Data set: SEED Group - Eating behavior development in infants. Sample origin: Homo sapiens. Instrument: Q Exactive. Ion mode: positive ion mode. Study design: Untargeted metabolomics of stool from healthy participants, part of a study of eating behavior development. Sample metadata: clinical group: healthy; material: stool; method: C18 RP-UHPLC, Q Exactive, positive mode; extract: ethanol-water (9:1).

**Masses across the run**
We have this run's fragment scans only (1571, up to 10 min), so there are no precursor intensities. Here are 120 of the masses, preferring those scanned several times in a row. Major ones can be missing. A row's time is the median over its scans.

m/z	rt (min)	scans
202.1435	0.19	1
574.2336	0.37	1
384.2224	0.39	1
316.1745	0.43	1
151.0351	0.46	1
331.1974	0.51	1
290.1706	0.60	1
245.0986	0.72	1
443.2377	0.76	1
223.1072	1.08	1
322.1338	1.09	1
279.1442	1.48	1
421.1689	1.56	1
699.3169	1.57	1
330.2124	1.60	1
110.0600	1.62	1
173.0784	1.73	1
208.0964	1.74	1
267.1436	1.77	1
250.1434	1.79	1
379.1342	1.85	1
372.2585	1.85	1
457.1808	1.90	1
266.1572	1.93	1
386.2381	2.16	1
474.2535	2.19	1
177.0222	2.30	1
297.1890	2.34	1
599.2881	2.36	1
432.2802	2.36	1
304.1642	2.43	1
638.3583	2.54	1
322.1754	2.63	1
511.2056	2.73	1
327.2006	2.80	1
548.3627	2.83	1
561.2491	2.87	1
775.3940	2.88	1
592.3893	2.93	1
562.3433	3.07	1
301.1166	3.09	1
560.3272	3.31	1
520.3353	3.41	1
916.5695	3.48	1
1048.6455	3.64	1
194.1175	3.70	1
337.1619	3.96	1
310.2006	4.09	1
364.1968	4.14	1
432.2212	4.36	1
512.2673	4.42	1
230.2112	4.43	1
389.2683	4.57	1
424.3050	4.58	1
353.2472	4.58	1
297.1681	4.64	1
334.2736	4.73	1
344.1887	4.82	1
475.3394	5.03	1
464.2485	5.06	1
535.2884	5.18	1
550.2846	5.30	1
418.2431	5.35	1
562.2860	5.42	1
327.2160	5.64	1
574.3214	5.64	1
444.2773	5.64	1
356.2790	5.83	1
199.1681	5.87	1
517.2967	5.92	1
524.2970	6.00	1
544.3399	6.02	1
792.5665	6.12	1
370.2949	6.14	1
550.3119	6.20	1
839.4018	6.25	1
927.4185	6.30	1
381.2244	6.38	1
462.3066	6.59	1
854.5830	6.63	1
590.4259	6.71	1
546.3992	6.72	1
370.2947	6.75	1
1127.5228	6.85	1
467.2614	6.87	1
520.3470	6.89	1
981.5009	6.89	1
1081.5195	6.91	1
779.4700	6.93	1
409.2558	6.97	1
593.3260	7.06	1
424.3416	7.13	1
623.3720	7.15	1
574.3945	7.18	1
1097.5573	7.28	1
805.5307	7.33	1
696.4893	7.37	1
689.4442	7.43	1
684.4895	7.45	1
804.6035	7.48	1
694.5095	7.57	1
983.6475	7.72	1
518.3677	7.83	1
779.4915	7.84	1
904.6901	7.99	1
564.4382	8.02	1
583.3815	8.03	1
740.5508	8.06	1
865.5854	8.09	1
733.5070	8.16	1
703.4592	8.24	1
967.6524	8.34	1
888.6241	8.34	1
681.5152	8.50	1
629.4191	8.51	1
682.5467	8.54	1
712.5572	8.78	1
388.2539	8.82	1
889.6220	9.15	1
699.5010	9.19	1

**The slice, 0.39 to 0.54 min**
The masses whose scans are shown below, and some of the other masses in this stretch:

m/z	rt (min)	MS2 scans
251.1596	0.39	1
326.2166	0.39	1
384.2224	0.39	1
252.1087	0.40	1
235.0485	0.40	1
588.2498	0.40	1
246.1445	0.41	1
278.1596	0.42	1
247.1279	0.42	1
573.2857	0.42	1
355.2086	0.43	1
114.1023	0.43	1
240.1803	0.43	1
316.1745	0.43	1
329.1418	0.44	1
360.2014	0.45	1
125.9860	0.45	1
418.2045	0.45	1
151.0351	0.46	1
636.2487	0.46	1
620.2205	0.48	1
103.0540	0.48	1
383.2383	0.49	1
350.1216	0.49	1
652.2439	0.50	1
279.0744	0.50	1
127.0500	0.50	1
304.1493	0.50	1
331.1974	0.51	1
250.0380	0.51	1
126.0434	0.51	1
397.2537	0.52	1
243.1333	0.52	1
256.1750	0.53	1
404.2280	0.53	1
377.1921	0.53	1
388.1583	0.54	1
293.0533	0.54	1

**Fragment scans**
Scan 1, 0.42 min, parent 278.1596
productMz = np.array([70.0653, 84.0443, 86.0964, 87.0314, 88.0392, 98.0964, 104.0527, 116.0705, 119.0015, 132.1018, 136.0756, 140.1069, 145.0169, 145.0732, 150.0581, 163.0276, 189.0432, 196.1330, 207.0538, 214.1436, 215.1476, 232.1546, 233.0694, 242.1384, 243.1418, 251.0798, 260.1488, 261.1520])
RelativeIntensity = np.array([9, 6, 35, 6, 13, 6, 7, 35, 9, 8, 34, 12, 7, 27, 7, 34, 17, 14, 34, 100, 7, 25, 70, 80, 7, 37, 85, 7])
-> C12H24NO6+; most likely C12H23NO6 as [M+H]+. No structure assigned.
Peak formulas, by exact mass: m/z 70.0653 C4H8N+; m/z 84.0443 C4H6NO+; m/z 86.0964 C5H12N+; m/z 88.0392 C3H6NO2+; m/z 98.0964 C6H12N+; m/z 116.0705 C5H10NO2+; m/z 132.1018 C6H14NO2+; m/z 136.0756 C8H10NO+; m/z 140.1069 C8H14NO+; m/z 196.1330 C11H18NO2+; m/z 214.1436 C11H20NO3+ (loss of CH2O2 + H2O); m/z 232.1546 C11H22NO4+ (loss of CH2O2); m/z 242.1384 C12H20NO4+ (loss of 2 H2O); m/z 260.1488 C12H22NO5+ (loss of H2O)

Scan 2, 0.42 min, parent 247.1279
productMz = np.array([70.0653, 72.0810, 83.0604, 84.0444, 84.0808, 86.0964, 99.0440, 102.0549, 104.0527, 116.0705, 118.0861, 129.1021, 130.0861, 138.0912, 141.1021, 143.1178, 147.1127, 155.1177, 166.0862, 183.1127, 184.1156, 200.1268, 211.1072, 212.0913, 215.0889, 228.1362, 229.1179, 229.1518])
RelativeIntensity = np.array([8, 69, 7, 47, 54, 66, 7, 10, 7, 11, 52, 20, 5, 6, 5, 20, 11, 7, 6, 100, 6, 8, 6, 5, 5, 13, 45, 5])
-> Ion formula C10H19N2O5+; adduct and structure open. Likely class: Carboxylic acids and derivatives.
Peak formulas, by exact mass: m/z 70.0653 C4H8N+; m/z 72.0810 C4H10N+; m/z 83.0604 C4H7N2+; m/z 84.0444 C4H6NO+; m/z 84.0808 C5H10N+; m/z 86.0964 C5H12N+; m/z 99.0440 C5H7O2+; m/z 102.0549 C4H8NO2+; m/z 116.0705 C5H10NO2+; m/z 118.0861 C5H12NO2+; m/z 129.1021 C6H13N2O+; m/z 130.0861 C6H12NO2+; m/z 138.0912 C8H12NO+; m/z 141.1021 C7H13N2O+; m/z 143.1178 C7H15N2O+; m/z 147.1127 C6H15N2O2+; m/z 155.1177 C8H15N2O+ (loss of C2H4O4); m/z 166.0862 C9H12NO2+; m/z 183.1127 C9H15N2O2+ (loss of CH2O2 + H2O); m/z 211.1072 C10H15N2O3+ (loss of 2 H2O); m/z 212.0913 C10H14NO4+ (loss of H2O + NH3); m/z 229.1179 C10H17N2O4+ (loss of H2O)

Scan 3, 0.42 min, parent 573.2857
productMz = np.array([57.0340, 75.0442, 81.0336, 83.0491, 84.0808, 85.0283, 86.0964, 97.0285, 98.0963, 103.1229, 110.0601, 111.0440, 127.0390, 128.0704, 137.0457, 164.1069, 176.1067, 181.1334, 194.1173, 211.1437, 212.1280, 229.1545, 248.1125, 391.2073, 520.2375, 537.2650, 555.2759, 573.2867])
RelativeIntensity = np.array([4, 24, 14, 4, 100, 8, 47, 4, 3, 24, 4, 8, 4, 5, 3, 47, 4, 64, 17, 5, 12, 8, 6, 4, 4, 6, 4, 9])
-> Ion formula probably C23H45N2O14+.
Peak formulas, by exact mass: m/z 75.0442 C3H7O2+; m/z 81.0336 C5H5O+; m/z 84.0808 C5H10N+; m/z 85.0283 C4H5O2+; m/z 86.0964 C5H12N+; m/z 103.1229 C5H15N2+; m/z 110.0601 C6H8NO+; m/z 111.0440 C6H7O2+; m/z 128.0704 C6H10NO2+; m/z 164.1069 C10H14NO+; m/z 176.1067 C11H14NO+; m/z 181.1334 C10H17N2O+; m/z 194.1173 C11H16NO2+; m/z 211.1437 C11H19N2O2+; m/z 212.1280 C11H18NO3+; m/z 229.1545 C11H21N2O3+; m/z 248.1125 C10H18NO6+; m/z 391.2073 C17H31N2O8+; m/z 537.2650 C23H41N2O12+ (loss of 2 H2O); m/z 555.2759 C23H43N2O13+ (loss of H2O); m/z 573.2867 precursor

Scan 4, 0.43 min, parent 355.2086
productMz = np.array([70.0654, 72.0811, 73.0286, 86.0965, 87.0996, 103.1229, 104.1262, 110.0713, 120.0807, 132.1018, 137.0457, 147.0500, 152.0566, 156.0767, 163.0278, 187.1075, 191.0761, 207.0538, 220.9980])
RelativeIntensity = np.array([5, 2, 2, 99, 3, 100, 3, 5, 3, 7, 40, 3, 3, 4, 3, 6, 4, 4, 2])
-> By mass alone: 137.0457 C5H5N4O+, 132.1018 C6H14NO2+, 103.1229 C5H15N2+, 86.0965 C5H12N+, 70.0654 C4H8N+. Commonly read as 86.0965 (leucine or isoleucine immonium), though other structures fit. No formula scored well. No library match.

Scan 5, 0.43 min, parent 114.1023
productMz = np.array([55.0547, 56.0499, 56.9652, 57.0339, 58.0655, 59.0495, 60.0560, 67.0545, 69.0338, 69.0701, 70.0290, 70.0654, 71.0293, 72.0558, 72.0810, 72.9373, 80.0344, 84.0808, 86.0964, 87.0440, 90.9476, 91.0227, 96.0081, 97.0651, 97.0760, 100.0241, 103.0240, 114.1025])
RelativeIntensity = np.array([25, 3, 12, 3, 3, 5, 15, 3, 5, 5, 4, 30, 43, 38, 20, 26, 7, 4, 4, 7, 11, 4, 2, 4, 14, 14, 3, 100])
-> Ion formula C5H12N3+; adduct and structure open. Likely class: Organonitrogen compounds.
Peak formulas, by exact mass: m/z 55.0547 C4H7+ (loss of CH5N3); m/z 56.0499 C3H6N+ (loss of C2H6N2); m/z 58.0655 C3H8N+ (loss of C2H4N2); m/z 70.0654 C4H8N+ (loss of CH4N2); m/z 72.0810 C4H10N+ (loss of CH2N2); m/z 97.0760 C5H9N2+ (loss of NH3); m/z 114.1025 precursor

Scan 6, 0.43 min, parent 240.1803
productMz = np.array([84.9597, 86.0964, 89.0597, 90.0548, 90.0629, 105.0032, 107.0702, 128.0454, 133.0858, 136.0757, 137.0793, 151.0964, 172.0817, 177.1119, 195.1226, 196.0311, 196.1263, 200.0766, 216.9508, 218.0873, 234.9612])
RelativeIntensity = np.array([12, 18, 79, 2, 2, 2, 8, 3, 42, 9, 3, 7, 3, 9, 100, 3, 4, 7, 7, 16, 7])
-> C10H26NO5+; most likely C10H22O5 as [M+NH4]+. No structure assigned.
Candidates for C10H22O5 [M+NH4]+, with the chance of each: 3,6,9,12-Tetraoxatetradecan-1-ol, CCOCCOCCOCCOCCO 0.32; something else 0.68
Peak formulas, by exact mass: m/z 89.0597 C4H9O2+; m/z 107.0702 C4H11O3+; m/z 151.0964 C6H15O4+ (loss of C4H11NO); m/z 177.1119 C8H17O4+; m/z 195.1226 C8H19O5+ (loss of C2H7N)

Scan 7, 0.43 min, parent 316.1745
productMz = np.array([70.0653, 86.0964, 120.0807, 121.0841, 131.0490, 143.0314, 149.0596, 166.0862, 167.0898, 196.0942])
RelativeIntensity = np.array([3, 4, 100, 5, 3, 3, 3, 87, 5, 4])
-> Tentative formulas, best first: C15H26NO6+, score 0.52. Assuming C15H26NO6+: assigned ions: 166.0862 C9H12NO2+, 120.0807 C8H10N+, 86.0964 C5H12N+. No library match.

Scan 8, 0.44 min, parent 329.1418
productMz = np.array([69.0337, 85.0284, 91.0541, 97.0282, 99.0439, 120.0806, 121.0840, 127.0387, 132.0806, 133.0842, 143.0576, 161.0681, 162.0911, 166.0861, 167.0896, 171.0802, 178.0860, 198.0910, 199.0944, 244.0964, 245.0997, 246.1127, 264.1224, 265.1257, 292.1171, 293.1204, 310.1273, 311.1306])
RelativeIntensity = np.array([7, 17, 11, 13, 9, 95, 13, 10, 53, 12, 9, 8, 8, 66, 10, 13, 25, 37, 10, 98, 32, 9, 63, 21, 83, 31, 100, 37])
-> C15H22NO7+; most likely C15H21NO7 as [M+H]+. No structure assigned. The selected precursor is its M+1 isotope peak.

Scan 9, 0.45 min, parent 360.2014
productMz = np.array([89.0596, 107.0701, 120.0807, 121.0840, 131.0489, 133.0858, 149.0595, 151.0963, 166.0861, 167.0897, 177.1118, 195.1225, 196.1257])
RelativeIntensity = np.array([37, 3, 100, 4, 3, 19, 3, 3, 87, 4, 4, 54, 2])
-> Formula only (level 4): ion C17H30NO7+; adduct uncertain.
Peak formulas, by exact mass: m/z 89.0596 C4H9O2+; m/z 166.0861 C9H12NO2+; m/z 177.1118 C8H17O4+; m/z 195.1225 C8H19O5+

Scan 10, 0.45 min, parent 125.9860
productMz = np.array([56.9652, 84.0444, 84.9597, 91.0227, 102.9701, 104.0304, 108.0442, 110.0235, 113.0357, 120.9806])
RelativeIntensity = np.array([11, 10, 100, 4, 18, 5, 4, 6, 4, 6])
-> Probably not a sample metabolite as such: calcium adduct ion, CaC3H4NO2+.

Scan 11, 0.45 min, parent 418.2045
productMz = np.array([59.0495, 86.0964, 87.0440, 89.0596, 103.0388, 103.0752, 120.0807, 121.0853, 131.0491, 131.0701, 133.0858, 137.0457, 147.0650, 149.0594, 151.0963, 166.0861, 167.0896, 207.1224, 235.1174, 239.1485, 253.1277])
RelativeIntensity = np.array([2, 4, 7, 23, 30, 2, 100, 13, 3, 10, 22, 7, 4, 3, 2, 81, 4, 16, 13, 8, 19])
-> By mass alone: 137.0457 C5H5N4O+, 131.0701 C6H11O3+, 120.0807 C8H10N+, 103.0388 C4H7O3+, 89.0596 C4H9O2+, 87.0440 C4H7O2+. Commonly read as 120.0807 (phenylalanine immonium), 89.0596 (polyethylene glycol unit), though other structures fit. Tentative formulas, best first: C17H33NNaO9+, score 0.21. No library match.

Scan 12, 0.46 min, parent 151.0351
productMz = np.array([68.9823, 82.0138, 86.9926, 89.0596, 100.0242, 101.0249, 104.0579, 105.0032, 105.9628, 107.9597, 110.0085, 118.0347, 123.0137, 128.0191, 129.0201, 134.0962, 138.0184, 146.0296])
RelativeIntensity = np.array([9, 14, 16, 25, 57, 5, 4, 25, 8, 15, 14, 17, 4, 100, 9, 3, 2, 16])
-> Probably not a sample metabolite as such: magnesium adduct ion, MgC5H7N2O2+.

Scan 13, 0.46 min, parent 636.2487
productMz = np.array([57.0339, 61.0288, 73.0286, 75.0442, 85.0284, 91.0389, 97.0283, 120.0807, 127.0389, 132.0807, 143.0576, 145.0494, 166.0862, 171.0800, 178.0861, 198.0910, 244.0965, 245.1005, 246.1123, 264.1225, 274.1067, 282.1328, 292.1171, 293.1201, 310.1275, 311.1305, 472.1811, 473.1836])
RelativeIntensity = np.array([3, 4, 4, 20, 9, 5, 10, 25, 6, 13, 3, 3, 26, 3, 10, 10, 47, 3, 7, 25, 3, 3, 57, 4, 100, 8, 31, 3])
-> Ion formula C27H42NO16+; adduct and structure open. Likely class: Organooxygen compounds.
Peak formulas, by exact mass: m/z 61.0288 C2H5O2+; m/z 75.0442 C3H7O2+; m/z 85.0284 C4H5O2+; m/z 91.0389 C3H7O3+; m/z 97.0283 C5H5O2+; m/z 120.0807 C8H10N+; m/z 127.0389 C6H7O3+; m/z 132.0807 C9H10N+; m/z 166.0862 C9H12NO2+; m/z 178.0861 C10H12NO2+; m/z 198.0910 C13H12NO+; m/z 244.0965 C14H14NO3+; m/z 246.1123 C14H16NO3+; m/z 264.1225 C14H18NO4+; m/z 292.1171 C15H18NO5+; m/z 310.1275 C15H20NO6+; m/z 472.1811 C21H30NO11+

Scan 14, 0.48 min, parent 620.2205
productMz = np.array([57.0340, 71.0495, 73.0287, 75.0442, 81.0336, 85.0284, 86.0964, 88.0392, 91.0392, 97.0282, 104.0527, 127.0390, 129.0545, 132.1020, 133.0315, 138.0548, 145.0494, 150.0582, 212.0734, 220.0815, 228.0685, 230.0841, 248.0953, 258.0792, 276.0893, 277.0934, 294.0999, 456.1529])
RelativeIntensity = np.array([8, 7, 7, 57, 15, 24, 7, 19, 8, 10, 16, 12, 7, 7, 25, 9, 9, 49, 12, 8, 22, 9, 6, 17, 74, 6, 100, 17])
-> By mass alone: 138.0548 C7H8NO2+, 132.1020 C6H14NO2+, 129.0545 C6H9O3+, 127.0390 C6H7O3+, 97.0282 C5H5O2+, 91.0392 C3H7O3+, 88.0392 C3H6NO2+, 86.0964 C5H12N+, 85.0284 C4H5O2+, 81.0336 C5H5O+, 75.0442 C3H7O2+, 73.0287 C3H5O2+, 71.0495 C4H7O+, 57.0340 C3H5O+. No formula scored well. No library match.

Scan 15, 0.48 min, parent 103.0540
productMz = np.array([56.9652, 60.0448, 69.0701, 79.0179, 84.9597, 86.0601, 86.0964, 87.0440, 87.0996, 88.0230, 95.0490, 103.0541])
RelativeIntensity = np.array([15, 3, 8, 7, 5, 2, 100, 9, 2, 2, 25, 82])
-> No formula scored well. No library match.

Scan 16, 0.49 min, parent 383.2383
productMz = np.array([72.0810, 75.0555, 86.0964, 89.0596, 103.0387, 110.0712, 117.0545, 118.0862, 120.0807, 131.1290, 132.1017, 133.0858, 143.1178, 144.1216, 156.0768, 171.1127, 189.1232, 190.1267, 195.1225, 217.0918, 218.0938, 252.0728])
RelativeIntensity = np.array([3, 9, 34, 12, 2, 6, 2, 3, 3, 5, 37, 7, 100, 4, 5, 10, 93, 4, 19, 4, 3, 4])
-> By mass alone: 171.1127 C8H15N2O2+, 143.1178 C7H15N2O+, 132.1017 C6H14NO2+, 110.0712 C5H8N3+, 89.0596 C4H9O2+, 86.0964 C5H12N+, 75.0555 C2H7N2O+. Commonly read as 86.0964 (leucine or isoleucine immonium), though other structures fit. No formula scored well. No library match.

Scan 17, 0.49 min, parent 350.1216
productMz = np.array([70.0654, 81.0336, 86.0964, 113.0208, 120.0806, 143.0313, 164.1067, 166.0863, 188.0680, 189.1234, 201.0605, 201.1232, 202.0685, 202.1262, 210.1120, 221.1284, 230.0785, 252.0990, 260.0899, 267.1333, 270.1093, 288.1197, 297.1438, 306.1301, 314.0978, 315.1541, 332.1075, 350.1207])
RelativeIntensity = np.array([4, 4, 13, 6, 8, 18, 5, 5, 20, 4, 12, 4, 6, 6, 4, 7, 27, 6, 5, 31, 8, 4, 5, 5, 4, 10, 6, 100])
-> Ion formula probably C15H21NNaO7+. A better scan would help confirm this.
Peak formulas, by exact mass: m/z 70.0654 C4H8N+; m/z 81.0336 C5H5O+; m/z 86.0964 C5H12N+; m/z 113.0208 C3H6NaO3+; m/z 120.0806 C8H10N+; m/z 143.0313 C4H8NaO4+; m/z 164.1067 C10H14NO+; m/z 166.0863 C9H12NO2+; m/z 188.0680 C9H11NNaO2+; m/z 202.0685 C6H13NNaO5+; m/z 210.1120 C11H16NO3+; m/z 230.0785 C11H13NNaO3+; m/z 260.0899 C12H15NNaO4+ (loss of C3H6O3); m/z 270.1093 C14H17NNaO3+ (loss of CH4O4); m/z 288.1197 C14H19NNaO4+ (loss of CH2O3); m/z 306.1301 C14H21NNaO5+ (loss of CO2); m/z 350.1207 precursor

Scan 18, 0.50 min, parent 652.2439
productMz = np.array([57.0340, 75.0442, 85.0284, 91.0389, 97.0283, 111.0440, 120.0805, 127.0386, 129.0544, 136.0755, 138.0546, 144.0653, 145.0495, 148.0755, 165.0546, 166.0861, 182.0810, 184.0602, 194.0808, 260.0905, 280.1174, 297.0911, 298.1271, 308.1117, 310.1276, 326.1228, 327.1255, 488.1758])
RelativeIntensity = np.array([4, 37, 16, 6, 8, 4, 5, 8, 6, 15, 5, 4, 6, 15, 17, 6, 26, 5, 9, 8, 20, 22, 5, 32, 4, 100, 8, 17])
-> Ion formula C27H42NO17+; adduct and structure open.
Peak formulas, by exact mass: m/z 57.0340 C3H5O+; m/z 75.0442 C3H7O2+; m/z 85.0284 C4H5O2+; m/z 91.0389 C3H7O3+; m/z 97.0283 C5H5O2+; m/z 111.0440 C6H7O2+; m/z 120.0805 C8H10N+; m/z 127.0386 C6H7O3+; m/z 129.0544 C6H9O3+; m/z 136.0755 C8H10NO+; m/z 138.0546 C7H8NO2+; m/z 145.0495 C6H9O4+; m/z 148.0755 C9H10NO+; m/z 165.0546 C9H9O3+; m/z 166.0861 C9H12NO2+; m/z 182.0810 C9H12NO3+; m/z 184.0602 C8H10NO4+; m/z 194.0808 C10H12NO3+; m/z 280.1174 C14H18NO5+; m/z 297.0911 C21H13O2+; m/z 298.1271 C14H20NO6+; m/z 308.1117 C15H18NO6+; m/z 310.1276 C15H20NO6+; m/z 326.1228 C15H20NO7+; m/z 488.1758 C21H30NO12+

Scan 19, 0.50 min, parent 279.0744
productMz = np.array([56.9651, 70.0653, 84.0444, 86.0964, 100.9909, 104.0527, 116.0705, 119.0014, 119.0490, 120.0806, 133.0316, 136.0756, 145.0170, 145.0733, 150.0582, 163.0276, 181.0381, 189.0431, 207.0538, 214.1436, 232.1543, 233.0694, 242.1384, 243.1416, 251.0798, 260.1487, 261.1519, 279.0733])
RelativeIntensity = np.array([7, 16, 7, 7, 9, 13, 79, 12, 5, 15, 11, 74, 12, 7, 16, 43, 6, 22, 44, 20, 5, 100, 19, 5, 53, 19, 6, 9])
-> Mass differences fit CO to 251.0798, CH2O2 to 233.0694. By mass alone: 136.0756 C8H10NO+, 120.0806 C8H10N+, 116.0705 C5H10NO2+, 86.0964 C5H12N+, 84.0444 C4H6NO+, 70.0653 C4H8N+. Commonly read as 136.0756 (tyrosine immonium), 120.0806 (phenylalanine immonium), 70.0653 (proline immonium), though other structures fit. No formula scored well. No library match.

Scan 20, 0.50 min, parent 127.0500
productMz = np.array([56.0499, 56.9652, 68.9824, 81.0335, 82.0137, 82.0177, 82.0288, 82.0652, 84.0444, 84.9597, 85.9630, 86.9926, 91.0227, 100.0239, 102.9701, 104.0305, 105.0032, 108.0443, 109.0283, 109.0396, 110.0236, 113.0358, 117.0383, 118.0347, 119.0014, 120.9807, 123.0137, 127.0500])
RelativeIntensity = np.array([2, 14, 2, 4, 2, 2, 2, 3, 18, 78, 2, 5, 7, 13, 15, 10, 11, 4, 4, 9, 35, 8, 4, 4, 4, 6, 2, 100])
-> Ion formula C5H7N2O2+; adduct and structure open.

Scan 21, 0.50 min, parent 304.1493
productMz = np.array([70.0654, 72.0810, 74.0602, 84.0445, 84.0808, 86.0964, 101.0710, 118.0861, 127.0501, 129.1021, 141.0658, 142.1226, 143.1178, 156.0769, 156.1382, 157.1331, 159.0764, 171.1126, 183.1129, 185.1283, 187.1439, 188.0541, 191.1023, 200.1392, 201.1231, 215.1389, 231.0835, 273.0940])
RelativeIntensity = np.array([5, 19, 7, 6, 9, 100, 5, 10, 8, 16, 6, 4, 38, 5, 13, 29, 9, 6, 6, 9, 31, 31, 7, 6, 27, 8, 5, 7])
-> C12H22N3O6+; most likely C12H21N3O6 as [M+H]+. No structure assigned.
Peak formulas, by exact mass: m/z 70.0654 C4H8N+; m/z 72.0810 C4H10N+; m/z 74.0602 C3H8NO+; m/z 84.0445 C4H6NO+; m/z 84.0808 C5H10N+; m/z 86.0964 C5H12N+; m/z 101.0710 C4H9N2O+; m/z 118.0861 C5H12NO2+; m/z 127.0501 C5H7N2O2+; m/z 129.1021 C6H13N2O+; m/z 141.0658 C6H9N2O2+; m/z 142.1226 C8H16NO+; m/z 143.1178 C7H15N2O+; m/z 156.0769 C6H10N3O2+; m/z 156.1382 C9H18NO+; m/z 157.1331 C8H17N2O+; m/z 159.0764 C6H11N2O3+; m/z 171.1126 C8H15N2O2+; m/z 183.1129 C9H15N2O2+; m/z 185.1283 C9H17N2O2+; m/z 187.1439 C9H19N2O2+; m/z 191.1023 C7H15N2O4+; m/z 200.1392 C9H18N3O2+; m/z 201.1231 C9H17N2O3+; m/z 215.1389 C10H19N2O3+ (loss of C2H3NO3)

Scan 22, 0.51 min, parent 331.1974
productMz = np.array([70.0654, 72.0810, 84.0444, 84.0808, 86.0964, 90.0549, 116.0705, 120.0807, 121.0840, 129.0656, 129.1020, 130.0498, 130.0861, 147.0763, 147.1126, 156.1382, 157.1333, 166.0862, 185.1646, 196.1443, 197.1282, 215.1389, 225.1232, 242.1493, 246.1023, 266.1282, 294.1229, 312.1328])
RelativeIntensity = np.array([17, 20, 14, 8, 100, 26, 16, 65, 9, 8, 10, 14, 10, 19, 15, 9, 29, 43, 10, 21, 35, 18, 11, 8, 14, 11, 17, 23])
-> C14H27N4O5+; most likely C14H26N4O5 as [M+H]+. No structure assigned.
Candidates for C14H26N4O5 [M+H]+, with the chance of each: Gln-Leu-Ala, CC(C)CC(NC(=O)C(N)CCC(N)=O)C(=O)NC(C)C(=O)O 0.11; Gln-Ile-Ala, CCC(C)C(NC(=O)C(N)CCC(N)=O)C(=O)NC(C)C(=O)O 0.05; something else 0.84
Peak formulas, by exact mass: m/z 70.0654 C4H8N+; m/z 72.0810 C4H10N+; m/z 84.0444 C4H6NO+; m/z 84.0808 C5H10N+; m/z 86.0964 C5H12N+; m/z 90.0549 C3H8NO2+; m/z 116.0705 C5H10NO2+; m/z 120.0807 C8H10N+; m/z 129.0656 C5H9N2O2+; m/z 129.1020 C6H13N2O+; m/z 130.0498 C5H8NO3+; m/z 130.0861 C6H12NO2+; m/z 147.0763 C5H11N2O3+; m/z 147.1126 C6H15N2O2+; m/z 156.1382 C9H18NO+; m/z 157.1333 C8H17N2O+; m/z 166.0862 C9H12NO2+; m/z 185.1646 C10H21N2O+; m/z 196.1443 C10H18N3O+; m/z 197.1282 C10H17N2O2+; m/z 215.1389 C10H19N2O3+; m/z 225.1232 C11H17N2O3+; m/z 242.1493 C11H20N3O3+ (loss of C3H7NO2)

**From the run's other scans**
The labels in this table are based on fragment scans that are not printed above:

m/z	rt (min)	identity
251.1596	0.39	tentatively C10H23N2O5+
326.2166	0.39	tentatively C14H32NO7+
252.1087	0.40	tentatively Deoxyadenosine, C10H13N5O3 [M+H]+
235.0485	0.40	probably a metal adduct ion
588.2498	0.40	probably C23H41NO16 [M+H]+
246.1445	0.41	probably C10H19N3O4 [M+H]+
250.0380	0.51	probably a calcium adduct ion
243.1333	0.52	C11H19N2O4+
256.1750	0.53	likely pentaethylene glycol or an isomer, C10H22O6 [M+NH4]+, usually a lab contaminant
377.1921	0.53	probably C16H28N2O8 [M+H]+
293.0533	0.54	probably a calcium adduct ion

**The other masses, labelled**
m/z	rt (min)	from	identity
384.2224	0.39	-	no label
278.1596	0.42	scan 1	probably C12H23NO6 [M+H]+
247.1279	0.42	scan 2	C10H19N2O5+
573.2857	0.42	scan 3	tentatively C23H45N2O14+
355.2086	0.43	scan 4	no label
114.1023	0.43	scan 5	C5H12N3+
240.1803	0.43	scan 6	probably C10H22O5 [M+NH4]+
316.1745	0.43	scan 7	no label
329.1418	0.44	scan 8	perhaps an isotope peak of C15H22NO7+
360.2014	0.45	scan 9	C17H30NO7+
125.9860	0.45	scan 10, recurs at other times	probably a calcium adduct ion (perhaps background, or a peak's tail)
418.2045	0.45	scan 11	no label
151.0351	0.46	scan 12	probably a magnesium adduct ion
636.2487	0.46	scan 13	C27H42NO16+
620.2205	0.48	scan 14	no label
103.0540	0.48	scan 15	no label
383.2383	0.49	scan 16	no label
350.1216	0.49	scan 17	tentatively C15H21NNaO7+
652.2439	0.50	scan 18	C27H42NO17+
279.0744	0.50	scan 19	no label
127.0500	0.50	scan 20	probably C5H7N2O2+
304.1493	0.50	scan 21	probably C12H21N3O6 [M+H]+
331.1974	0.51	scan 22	probably C14H26N4O5 [M+H]+
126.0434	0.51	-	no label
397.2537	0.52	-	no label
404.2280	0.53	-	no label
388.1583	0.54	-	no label